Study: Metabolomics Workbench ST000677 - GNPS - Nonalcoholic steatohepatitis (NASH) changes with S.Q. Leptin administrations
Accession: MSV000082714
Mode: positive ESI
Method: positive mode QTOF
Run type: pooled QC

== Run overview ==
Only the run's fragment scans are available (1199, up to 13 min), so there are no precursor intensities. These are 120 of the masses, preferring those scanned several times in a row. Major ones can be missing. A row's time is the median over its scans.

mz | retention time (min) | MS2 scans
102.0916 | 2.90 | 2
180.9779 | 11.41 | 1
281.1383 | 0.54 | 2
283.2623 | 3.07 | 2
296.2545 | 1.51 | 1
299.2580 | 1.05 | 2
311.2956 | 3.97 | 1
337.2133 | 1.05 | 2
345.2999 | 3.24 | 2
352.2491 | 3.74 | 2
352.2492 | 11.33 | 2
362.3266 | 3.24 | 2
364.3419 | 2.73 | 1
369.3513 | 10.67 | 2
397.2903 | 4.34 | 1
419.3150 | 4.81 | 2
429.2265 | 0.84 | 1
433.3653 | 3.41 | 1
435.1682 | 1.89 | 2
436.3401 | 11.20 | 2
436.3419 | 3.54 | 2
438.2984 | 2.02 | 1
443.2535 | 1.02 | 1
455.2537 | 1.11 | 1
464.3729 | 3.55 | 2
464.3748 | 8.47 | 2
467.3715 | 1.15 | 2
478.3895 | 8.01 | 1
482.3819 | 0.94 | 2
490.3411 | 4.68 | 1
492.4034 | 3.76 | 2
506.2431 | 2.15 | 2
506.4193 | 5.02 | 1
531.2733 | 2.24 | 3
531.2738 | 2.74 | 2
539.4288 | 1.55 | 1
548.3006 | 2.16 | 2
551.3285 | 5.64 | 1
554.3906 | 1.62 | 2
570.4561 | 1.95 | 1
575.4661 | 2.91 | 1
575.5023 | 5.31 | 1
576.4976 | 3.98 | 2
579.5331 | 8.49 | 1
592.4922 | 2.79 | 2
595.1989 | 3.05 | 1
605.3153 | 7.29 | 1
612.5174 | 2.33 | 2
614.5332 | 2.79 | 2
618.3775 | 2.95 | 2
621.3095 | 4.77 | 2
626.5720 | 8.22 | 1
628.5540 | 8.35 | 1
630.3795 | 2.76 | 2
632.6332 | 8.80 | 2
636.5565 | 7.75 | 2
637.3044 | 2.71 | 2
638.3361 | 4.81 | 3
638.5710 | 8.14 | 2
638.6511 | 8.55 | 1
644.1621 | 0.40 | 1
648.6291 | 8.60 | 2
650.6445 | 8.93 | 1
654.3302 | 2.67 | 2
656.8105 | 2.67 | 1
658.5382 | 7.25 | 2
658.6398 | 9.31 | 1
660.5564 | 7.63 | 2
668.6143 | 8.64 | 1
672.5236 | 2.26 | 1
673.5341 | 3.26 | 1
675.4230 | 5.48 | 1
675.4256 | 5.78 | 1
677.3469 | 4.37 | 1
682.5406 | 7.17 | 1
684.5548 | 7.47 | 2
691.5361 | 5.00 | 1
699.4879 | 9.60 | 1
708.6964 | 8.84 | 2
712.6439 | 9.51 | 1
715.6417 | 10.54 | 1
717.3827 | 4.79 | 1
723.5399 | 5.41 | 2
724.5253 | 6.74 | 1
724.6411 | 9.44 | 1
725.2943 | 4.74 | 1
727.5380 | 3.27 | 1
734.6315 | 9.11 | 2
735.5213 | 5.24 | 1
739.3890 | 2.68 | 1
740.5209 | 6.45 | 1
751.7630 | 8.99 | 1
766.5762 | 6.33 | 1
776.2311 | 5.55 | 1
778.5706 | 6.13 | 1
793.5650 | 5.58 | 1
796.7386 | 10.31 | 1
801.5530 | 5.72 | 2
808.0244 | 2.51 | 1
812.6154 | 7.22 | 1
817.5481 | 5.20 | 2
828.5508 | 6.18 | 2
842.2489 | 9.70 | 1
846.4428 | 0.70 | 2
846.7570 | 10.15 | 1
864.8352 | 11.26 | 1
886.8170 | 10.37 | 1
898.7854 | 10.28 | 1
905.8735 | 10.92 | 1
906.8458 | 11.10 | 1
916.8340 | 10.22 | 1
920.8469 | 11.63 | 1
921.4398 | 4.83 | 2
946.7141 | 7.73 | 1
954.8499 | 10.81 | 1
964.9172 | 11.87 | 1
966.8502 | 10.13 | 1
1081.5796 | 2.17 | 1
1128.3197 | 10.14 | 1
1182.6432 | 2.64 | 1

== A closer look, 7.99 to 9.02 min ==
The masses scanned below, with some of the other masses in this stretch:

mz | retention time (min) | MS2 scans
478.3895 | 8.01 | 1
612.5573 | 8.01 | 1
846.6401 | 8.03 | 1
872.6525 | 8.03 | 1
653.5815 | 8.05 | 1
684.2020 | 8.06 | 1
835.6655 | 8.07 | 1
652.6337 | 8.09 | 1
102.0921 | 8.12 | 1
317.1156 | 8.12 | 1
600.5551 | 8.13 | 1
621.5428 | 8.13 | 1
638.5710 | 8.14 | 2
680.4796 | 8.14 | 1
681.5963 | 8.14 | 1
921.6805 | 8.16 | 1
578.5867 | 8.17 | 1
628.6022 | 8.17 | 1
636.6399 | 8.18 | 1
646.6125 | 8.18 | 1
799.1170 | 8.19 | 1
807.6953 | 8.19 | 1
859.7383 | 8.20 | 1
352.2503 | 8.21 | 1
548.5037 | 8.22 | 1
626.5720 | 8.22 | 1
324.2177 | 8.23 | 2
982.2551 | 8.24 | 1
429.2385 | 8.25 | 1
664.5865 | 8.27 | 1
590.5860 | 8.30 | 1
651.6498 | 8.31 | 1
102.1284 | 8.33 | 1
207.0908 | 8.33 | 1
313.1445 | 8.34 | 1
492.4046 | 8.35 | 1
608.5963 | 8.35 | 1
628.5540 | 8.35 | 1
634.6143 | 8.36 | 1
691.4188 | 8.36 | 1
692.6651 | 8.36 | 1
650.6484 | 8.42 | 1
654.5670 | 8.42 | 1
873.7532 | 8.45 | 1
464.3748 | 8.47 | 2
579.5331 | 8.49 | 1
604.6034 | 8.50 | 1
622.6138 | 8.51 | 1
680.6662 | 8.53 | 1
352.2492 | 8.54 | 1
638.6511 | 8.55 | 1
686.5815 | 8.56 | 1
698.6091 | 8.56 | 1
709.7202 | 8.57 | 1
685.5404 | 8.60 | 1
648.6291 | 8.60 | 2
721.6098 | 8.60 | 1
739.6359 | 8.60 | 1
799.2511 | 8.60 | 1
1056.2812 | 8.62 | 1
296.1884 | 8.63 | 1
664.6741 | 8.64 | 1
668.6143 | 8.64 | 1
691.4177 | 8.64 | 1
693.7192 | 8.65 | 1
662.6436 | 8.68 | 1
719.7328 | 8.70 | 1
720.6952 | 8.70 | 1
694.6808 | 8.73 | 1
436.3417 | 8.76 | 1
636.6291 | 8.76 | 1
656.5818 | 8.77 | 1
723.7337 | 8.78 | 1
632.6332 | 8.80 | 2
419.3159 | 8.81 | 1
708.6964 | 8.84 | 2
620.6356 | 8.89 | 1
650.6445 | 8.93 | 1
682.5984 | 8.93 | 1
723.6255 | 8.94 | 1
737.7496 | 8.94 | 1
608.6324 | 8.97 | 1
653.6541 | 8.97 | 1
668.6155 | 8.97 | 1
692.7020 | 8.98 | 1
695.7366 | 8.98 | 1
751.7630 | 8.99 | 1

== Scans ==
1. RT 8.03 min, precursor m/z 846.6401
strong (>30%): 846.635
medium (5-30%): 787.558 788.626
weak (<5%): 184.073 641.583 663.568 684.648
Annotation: C48H90NNaO7P+; most likely C48H90NO7P as [M+Na]+. No structure assigned. (p = 0.89) Class: Glycerophospholipids.

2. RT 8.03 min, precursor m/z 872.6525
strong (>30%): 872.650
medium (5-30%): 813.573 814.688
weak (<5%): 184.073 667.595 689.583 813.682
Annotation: Ion formula C50H92NNaO7P+; adduct and structure open.

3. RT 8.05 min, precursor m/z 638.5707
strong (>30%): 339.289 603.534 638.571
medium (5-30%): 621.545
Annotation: [M+NH4]+ of DG 18:1_18:1, C39H72O5 (rule-based lipid annotation).

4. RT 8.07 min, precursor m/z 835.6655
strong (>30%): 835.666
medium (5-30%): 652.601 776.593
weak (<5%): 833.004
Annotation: Losses from the precursor: C3H9N to 776.593. Likely the lipid SM 42:2;O2 (C47H93N2O6P, [M+Na]+). (p = 0.82)

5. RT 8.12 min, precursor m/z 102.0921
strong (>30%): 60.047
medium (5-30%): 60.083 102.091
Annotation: Tentative composition C5H12NO+. Much of the strong signal is not assigned to this ion.

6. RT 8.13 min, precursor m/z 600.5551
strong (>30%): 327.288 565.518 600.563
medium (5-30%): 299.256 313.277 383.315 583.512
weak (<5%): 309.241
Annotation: Losses from the precursor: H2O + NH3 to 565.518. Candidate ion formulas, none certain: C36H74NO5+, score 0.79.

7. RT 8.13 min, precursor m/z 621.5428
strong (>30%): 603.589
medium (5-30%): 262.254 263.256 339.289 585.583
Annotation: Comes out with scan 3, and the two masses fit one molecule, C39H72O5, as [M+NH4]+ there and [M+H]+ here. The ion is then C39H73O5+.

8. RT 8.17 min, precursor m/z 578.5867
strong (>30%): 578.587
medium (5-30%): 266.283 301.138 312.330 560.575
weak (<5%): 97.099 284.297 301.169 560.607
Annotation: Losses from the precursor: H2O to 560.575. Tentative composition C38H76NO2+. Another ion of the same compound would help confirm this. (p = 0.54)

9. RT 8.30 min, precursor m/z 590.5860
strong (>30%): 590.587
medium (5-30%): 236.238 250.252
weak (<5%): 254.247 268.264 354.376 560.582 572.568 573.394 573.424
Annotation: Tentatively the lipid Cer 39:1;O2 (C39H77NO3, [M+H-H2O]+). This scan alone may not settle the call. (p = 0.52)

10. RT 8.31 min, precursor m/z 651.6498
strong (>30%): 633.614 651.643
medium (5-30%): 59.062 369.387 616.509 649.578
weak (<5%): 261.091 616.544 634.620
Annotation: Reads as inorganic or metal-containing ion. (p = 0.80)

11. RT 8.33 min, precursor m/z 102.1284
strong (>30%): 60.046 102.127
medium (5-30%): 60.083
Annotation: Losses from the precursor: C3H6 to 60.083. Tentative composition C6H16N+.

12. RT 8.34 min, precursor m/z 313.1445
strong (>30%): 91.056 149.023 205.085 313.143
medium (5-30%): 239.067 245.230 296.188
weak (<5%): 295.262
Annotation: [M+H]+ of C19H20O4; probably Benzyl butyl phthalate, CCCCOC(=O)c1ccccc1C(=O)OCc1ccccc1 or a near isomer. (p = 0.74) Class: Benzene and substituted derivatives. This scan alone may not settle the call.

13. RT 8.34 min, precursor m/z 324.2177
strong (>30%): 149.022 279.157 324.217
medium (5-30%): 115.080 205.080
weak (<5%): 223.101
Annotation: Tentative composition C18H30NO4+. The call may need more than this one scan. (p = 0.67).
Possible structures for C18H26O4 [M+NH4]+ (probability):
Dipentyl phthalate, CCCCCOC(=O)c1ccccc1C(=O)OCCCCC 24%
something else 76%

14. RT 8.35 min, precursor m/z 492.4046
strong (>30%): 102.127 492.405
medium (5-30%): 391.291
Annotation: Tentative composition C30H54NO4+. (p = 0.75)

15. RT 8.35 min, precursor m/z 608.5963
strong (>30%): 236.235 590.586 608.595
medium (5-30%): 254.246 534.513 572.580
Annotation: Elutes with scan 9, and together they fit one molecule, C39H77NO3, as [M+H-H2O]+ there and [M+H]+ here. Losses from the precursor: H2O to 590.586. Tentatively the lipid Cer 39:1;O2 (C39H77NO3, [M+H]+). (p = 0.62)

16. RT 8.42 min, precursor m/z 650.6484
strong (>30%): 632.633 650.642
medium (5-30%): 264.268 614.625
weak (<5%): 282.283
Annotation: Losses from the precursor: 2 H2O to 614.625. C42H84NO3+; most likely C42H83NO3 as [M+H]+. No structure assigned. (p = 0.83) Class: Sphingolipids. This scan alone may not settle the call.

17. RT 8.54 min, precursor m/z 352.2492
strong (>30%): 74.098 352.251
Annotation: Tentative composition C20H34NO4+. This scan alone may not settle the call.

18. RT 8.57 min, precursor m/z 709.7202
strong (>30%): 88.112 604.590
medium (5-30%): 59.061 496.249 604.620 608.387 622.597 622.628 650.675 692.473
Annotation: Low-mass fragments fit 88.112 C5H14N+, 59.061 C2H7N2+. Candidate ion formulas, none certain: C45H93N2O3+, score 0.20.

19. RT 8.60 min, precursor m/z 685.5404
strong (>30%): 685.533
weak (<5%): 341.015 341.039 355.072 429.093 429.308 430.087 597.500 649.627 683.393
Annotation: Tentative composition C41H74NaO6+. This scan alone may not settle the call.

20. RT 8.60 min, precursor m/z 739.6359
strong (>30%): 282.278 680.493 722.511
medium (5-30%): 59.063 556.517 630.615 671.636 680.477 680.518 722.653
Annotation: Ion formula C47H83N2O4+; adduct and structure open. Another ion of the same compound would help confirm this.

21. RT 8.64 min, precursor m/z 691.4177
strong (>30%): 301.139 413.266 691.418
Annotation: Tentative composition C40H60NaO8+. This scan alone may not settle the call. (p = 0.82)

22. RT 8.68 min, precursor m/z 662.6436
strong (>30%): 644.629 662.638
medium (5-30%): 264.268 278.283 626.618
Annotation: Tentatively the lipid Cer 43:2;O2 (C43H83NO3, [M+H]+). (p = 0.59)

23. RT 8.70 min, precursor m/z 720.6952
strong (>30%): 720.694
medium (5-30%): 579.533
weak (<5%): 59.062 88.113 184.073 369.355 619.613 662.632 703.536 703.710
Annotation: Tentative composition C48H91NNaO+. This scan alone may not settle the call. (p = 0.74)

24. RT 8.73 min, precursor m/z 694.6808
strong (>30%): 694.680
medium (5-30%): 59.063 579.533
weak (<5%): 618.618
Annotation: Reads as inorganic or metal-containing ion. (p = 0.80)

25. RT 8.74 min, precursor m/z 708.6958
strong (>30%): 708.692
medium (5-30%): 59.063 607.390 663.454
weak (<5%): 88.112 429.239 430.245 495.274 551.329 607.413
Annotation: Low-mass fragments fit 88.112 C5H14N+.

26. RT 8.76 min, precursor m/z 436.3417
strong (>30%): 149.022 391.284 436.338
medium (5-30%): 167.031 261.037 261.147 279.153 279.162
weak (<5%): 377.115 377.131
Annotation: Losses from the precursor: C2H7N to 391.284. Ion formula C26H46NO4+; adduct and structure open. This scan alone may not settle the call.

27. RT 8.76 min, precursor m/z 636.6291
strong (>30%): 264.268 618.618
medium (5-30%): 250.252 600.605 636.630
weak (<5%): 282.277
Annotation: Cer 41:1;O2, C41H81NO3, [M+H]+; ceramide by its class-specific fragments.

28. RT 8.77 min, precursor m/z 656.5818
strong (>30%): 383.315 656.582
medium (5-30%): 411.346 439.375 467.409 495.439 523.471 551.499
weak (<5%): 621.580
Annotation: triacylglycerol; TG 36:0; C39H74O6; [M+NH4]+. Sum composition; the individual chains are not resolved.

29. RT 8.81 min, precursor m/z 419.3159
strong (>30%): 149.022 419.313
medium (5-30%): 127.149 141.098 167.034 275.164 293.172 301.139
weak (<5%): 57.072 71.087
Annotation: Tentative composition C26H43O4+. Another ion of the same compound would help confirm this. (p = 0.54)

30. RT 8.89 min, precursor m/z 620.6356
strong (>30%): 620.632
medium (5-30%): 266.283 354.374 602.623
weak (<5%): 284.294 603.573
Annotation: Ion formula C41H82NO2+; adduct and structure open. (p = 1.00) Class: Sphingolipids.

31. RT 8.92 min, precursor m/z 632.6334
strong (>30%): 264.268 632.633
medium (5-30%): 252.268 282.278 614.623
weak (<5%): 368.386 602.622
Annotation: Ion formula C42H82NO2+; adduct and structure open. (p = 1.00) Class: Sphingolipids.

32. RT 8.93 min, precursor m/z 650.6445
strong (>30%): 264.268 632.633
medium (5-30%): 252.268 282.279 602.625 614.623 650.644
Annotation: The fragments point to ceramide: Cer 18:1;O2/24:0, C42H83NO3, [M+H]+.

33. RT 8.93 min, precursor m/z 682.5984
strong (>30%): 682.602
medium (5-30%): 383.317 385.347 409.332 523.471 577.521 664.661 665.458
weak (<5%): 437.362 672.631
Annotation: [M+NH4]+ of TG 38:1, C41H76O6 (rule-based lipid annotation). Sum composition; the individual chains are not resolved.

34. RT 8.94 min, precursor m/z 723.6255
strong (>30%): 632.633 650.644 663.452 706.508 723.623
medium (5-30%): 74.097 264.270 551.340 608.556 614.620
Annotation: Ion formula C43H83N2O6+; adduct and structure open. Another ion of the same compound would help confirm this. (p = 0.94)

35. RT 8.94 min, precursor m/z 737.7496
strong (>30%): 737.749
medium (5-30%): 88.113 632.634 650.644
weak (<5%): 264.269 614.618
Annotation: Low-mass fragments fit 88.113 C5H14N+. Candidate ion formulas, none certain: C47H97N2O3+, score 0.34.

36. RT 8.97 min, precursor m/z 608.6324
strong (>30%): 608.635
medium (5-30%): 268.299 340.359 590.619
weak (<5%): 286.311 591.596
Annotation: C40H82NO2+; most likely C40H81NO2 as [M+H]+. No structure assigned. (p = 1.00)

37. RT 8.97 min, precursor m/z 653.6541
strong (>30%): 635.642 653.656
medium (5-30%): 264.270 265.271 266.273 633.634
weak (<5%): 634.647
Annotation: Losses from the precursor: H2O to 635.642. Candidate ion formulas, none certain: C41H85N2O3+, score 0.94. The first would be C41H84N2O3 as [M+H]+.

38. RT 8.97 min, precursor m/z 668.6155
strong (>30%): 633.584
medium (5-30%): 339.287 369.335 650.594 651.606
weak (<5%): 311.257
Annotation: [M+NH4]+ of DG 38:1, C41H78O5 (rule-based lipid annotation). Only the total of carbons and double bonds is known.

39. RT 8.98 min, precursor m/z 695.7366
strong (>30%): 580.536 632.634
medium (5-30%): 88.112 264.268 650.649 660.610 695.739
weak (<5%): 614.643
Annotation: Reads as inorganic or metal-containing ion. (p = 0.80)

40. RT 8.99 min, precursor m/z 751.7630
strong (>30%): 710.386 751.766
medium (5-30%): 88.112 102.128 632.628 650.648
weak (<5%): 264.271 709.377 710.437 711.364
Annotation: Low-mass fragments fit 102.128 C6H16N+, 88.112 C5H14N+.

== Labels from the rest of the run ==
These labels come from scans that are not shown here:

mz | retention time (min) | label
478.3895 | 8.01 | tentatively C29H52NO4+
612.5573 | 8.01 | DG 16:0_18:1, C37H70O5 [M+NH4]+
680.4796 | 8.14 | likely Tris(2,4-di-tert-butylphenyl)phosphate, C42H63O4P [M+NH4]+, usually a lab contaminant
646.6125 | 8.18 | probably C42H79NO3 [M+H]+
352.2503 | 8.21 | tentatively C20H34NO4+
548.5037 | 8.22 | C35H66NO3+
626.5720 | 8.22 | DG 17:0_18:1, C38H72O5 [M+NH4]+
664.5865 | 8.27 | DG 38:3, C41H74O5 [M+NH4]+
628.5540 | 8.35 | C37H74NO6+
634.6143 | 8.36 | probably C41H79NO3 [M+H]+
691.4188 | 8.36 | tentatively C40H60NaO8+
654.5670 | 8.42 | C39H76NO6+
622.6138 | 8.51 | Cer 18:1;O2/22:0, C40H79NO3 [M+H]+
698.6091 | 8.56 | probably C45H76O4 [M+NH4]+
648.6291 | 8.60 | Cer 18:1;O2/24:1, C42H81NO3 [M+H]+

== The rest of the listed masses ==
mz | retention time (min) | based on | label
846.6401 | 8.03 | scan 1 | probably C48H90NO7P [M+Na]+
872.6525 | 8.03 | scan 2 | probably C50H92NNaO7P+
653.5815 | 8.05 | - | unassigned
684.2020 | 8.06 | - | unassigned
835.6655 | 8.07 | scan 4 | likely SM 42:2;O2, C47H93N2O6P [M+Na]+
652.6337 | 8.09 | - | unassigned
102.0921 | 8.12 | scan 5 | tentatively C5H12NO+ (the spectrum may be mixed)
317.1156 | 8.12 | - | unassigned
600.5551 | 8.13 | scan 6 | unassigned
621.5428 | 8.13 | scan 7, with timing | probably [M+H]+ of the molecule that gives 638.5710 (DG 18:1_18:1)
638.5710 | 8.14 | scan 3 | DG 18:1_18:1, C39H72O5 [M+NH4]+
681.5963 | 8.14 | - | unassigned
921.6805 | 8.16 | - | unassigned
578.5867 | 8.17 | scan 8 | tentatively C38H76NO2+
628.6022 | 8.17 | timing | probably [M+H-H2O]+ of the molecule that gives 646.6125 (C42H79NO3)
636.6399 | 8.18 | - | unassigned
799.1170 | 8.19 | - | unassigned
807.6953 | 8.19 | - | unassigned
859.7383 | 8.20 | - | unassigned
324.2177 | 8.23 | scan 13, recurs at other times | tentatively C18H30NO4+ (perhaps background, or a peak's tail)
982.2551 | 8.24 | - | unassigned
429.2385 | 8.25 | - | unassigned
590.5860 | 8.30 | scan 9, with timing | probably [M+H-H2O]+ of the molecule that gives 608.5963 (tentatively Cer 39:1;O2)
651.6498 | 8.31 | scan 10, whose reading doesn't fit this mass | unassigned
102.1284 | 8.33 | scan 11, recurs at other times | tentatively C6H16N+ (perhaps background, or a peak's tail)
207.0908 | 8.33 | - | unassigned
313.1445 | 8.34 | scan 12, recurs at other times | likely Benzyl butyl phthalate or an isomer, C19H20O4 [M+H]+, usually a lab contaminant (perhaps background, or a peak's tail)
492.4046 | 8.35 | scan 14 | tentatively C30H54NO4+
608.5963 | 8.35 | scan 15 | tentatively Cer 39:1;O2, C39H77NO3 [M+H]+
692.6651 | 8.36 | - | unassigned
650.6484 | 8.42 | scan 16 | probably C42H83NO3 [M+H]+
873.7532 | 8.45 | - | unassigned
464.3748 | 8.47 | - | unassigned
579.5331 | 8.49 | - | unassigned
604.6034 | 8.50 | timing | probably [M+H-H2O]+ of the molecule that gives 622.6138 (Cer 18:1;O2/22:0)
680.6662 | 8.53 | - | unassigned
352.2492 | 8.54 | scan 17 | tentatively C20H34NO4+
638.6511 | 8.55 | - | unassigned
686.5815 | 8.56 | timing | probably [M+K]+ of the molecule that gives 648.6291 (Cer 18:1;O2/24:1)
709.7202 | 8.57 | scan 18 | unassigned
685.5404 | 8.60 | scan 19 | tentatively C41H74NaO6+
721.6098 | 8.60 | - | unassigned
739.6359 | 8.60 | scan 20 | probably C47H83N2O4+
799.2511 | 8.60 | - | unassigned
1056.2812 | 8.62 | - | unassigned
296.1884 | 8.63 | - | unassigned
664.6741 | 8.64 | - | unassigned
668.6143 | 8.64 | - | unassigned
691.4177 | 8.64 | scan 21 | tentatively C40H60NaO8+
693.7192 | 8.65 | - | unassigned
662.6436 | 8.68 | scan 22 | tentatively Cer 43:2;O2, C43H83NO3 [M+H]+
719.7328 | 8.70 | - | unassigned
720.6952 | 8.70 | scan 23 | tentatively C48H91NNaO+
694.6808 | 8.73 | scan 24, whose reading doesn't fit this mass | unassigned
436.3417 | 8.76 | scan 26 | probably C26H46NO4+
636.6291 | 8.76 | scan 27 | Cer 41:1;O2, C41H81NO3 [M+H]+
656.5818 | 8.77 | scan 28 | TG 36:0, C39H74O6 [M+NH4]+
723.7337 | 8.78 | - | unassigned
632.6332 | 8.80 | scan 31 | C42H82NO2+
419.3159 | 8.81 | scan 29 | tentatively C26H43O4+
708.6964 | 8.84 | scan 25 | unassigned
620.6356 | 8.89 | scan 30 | C41H82NO2+
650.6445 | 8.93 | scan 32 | Cer 18:1;O2/24:0, C42H83NO3 [M+H]+
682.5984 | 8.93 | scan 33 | TG 38:1, C41H76O6 [M+NH4]+
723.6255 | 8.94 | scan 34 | probably C43H83N2O6+
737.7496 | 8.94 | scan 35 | unassigned
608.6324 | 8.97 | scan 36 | probably C40H81NO2 [M+H]+
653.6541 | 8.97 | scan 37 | unassigned
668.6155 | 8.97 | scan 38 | DG 38:1, C41H78O5 [M+NH4]+
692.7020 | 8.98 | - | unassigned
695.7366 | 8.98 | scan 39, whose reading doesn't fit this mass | unassigned
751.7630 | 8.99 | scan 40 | unassigned

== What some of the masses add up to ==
- At 8.14 min, 2 masses probably come from one molecule, DG 18:1_18:1 (C39H72O5): 638.5710 [M+NH4]+ and 621.5428 [M+H]+.
- At 8.18 min, 2 masses probably come from one molecule, C42H79NO3: 646.6125 [M+H]+ and 628.6022 [M+H-H2O]+.
- At 8.35 min, 2 masses probably come from one molecule, tentatively Cer 39:1;O2 (C39H77NO3): 608.5963 [M+H]+ and 590.5860 [M+H-H2O]+.
- At 8.51 min, 2 masses probably come from one molecule, Cer 18:1;O2/22:0 (C40H79NO3): 622.6138 [M+H]+ and 604.6034 [M+H-H2O]+.
- At 8.60 min, 2 masses probably come from one molecule, Cer 18:1;O2/24:1 (C42H81NO3): 648.6291 [M+H]+ and 686.5815 [M+K]+.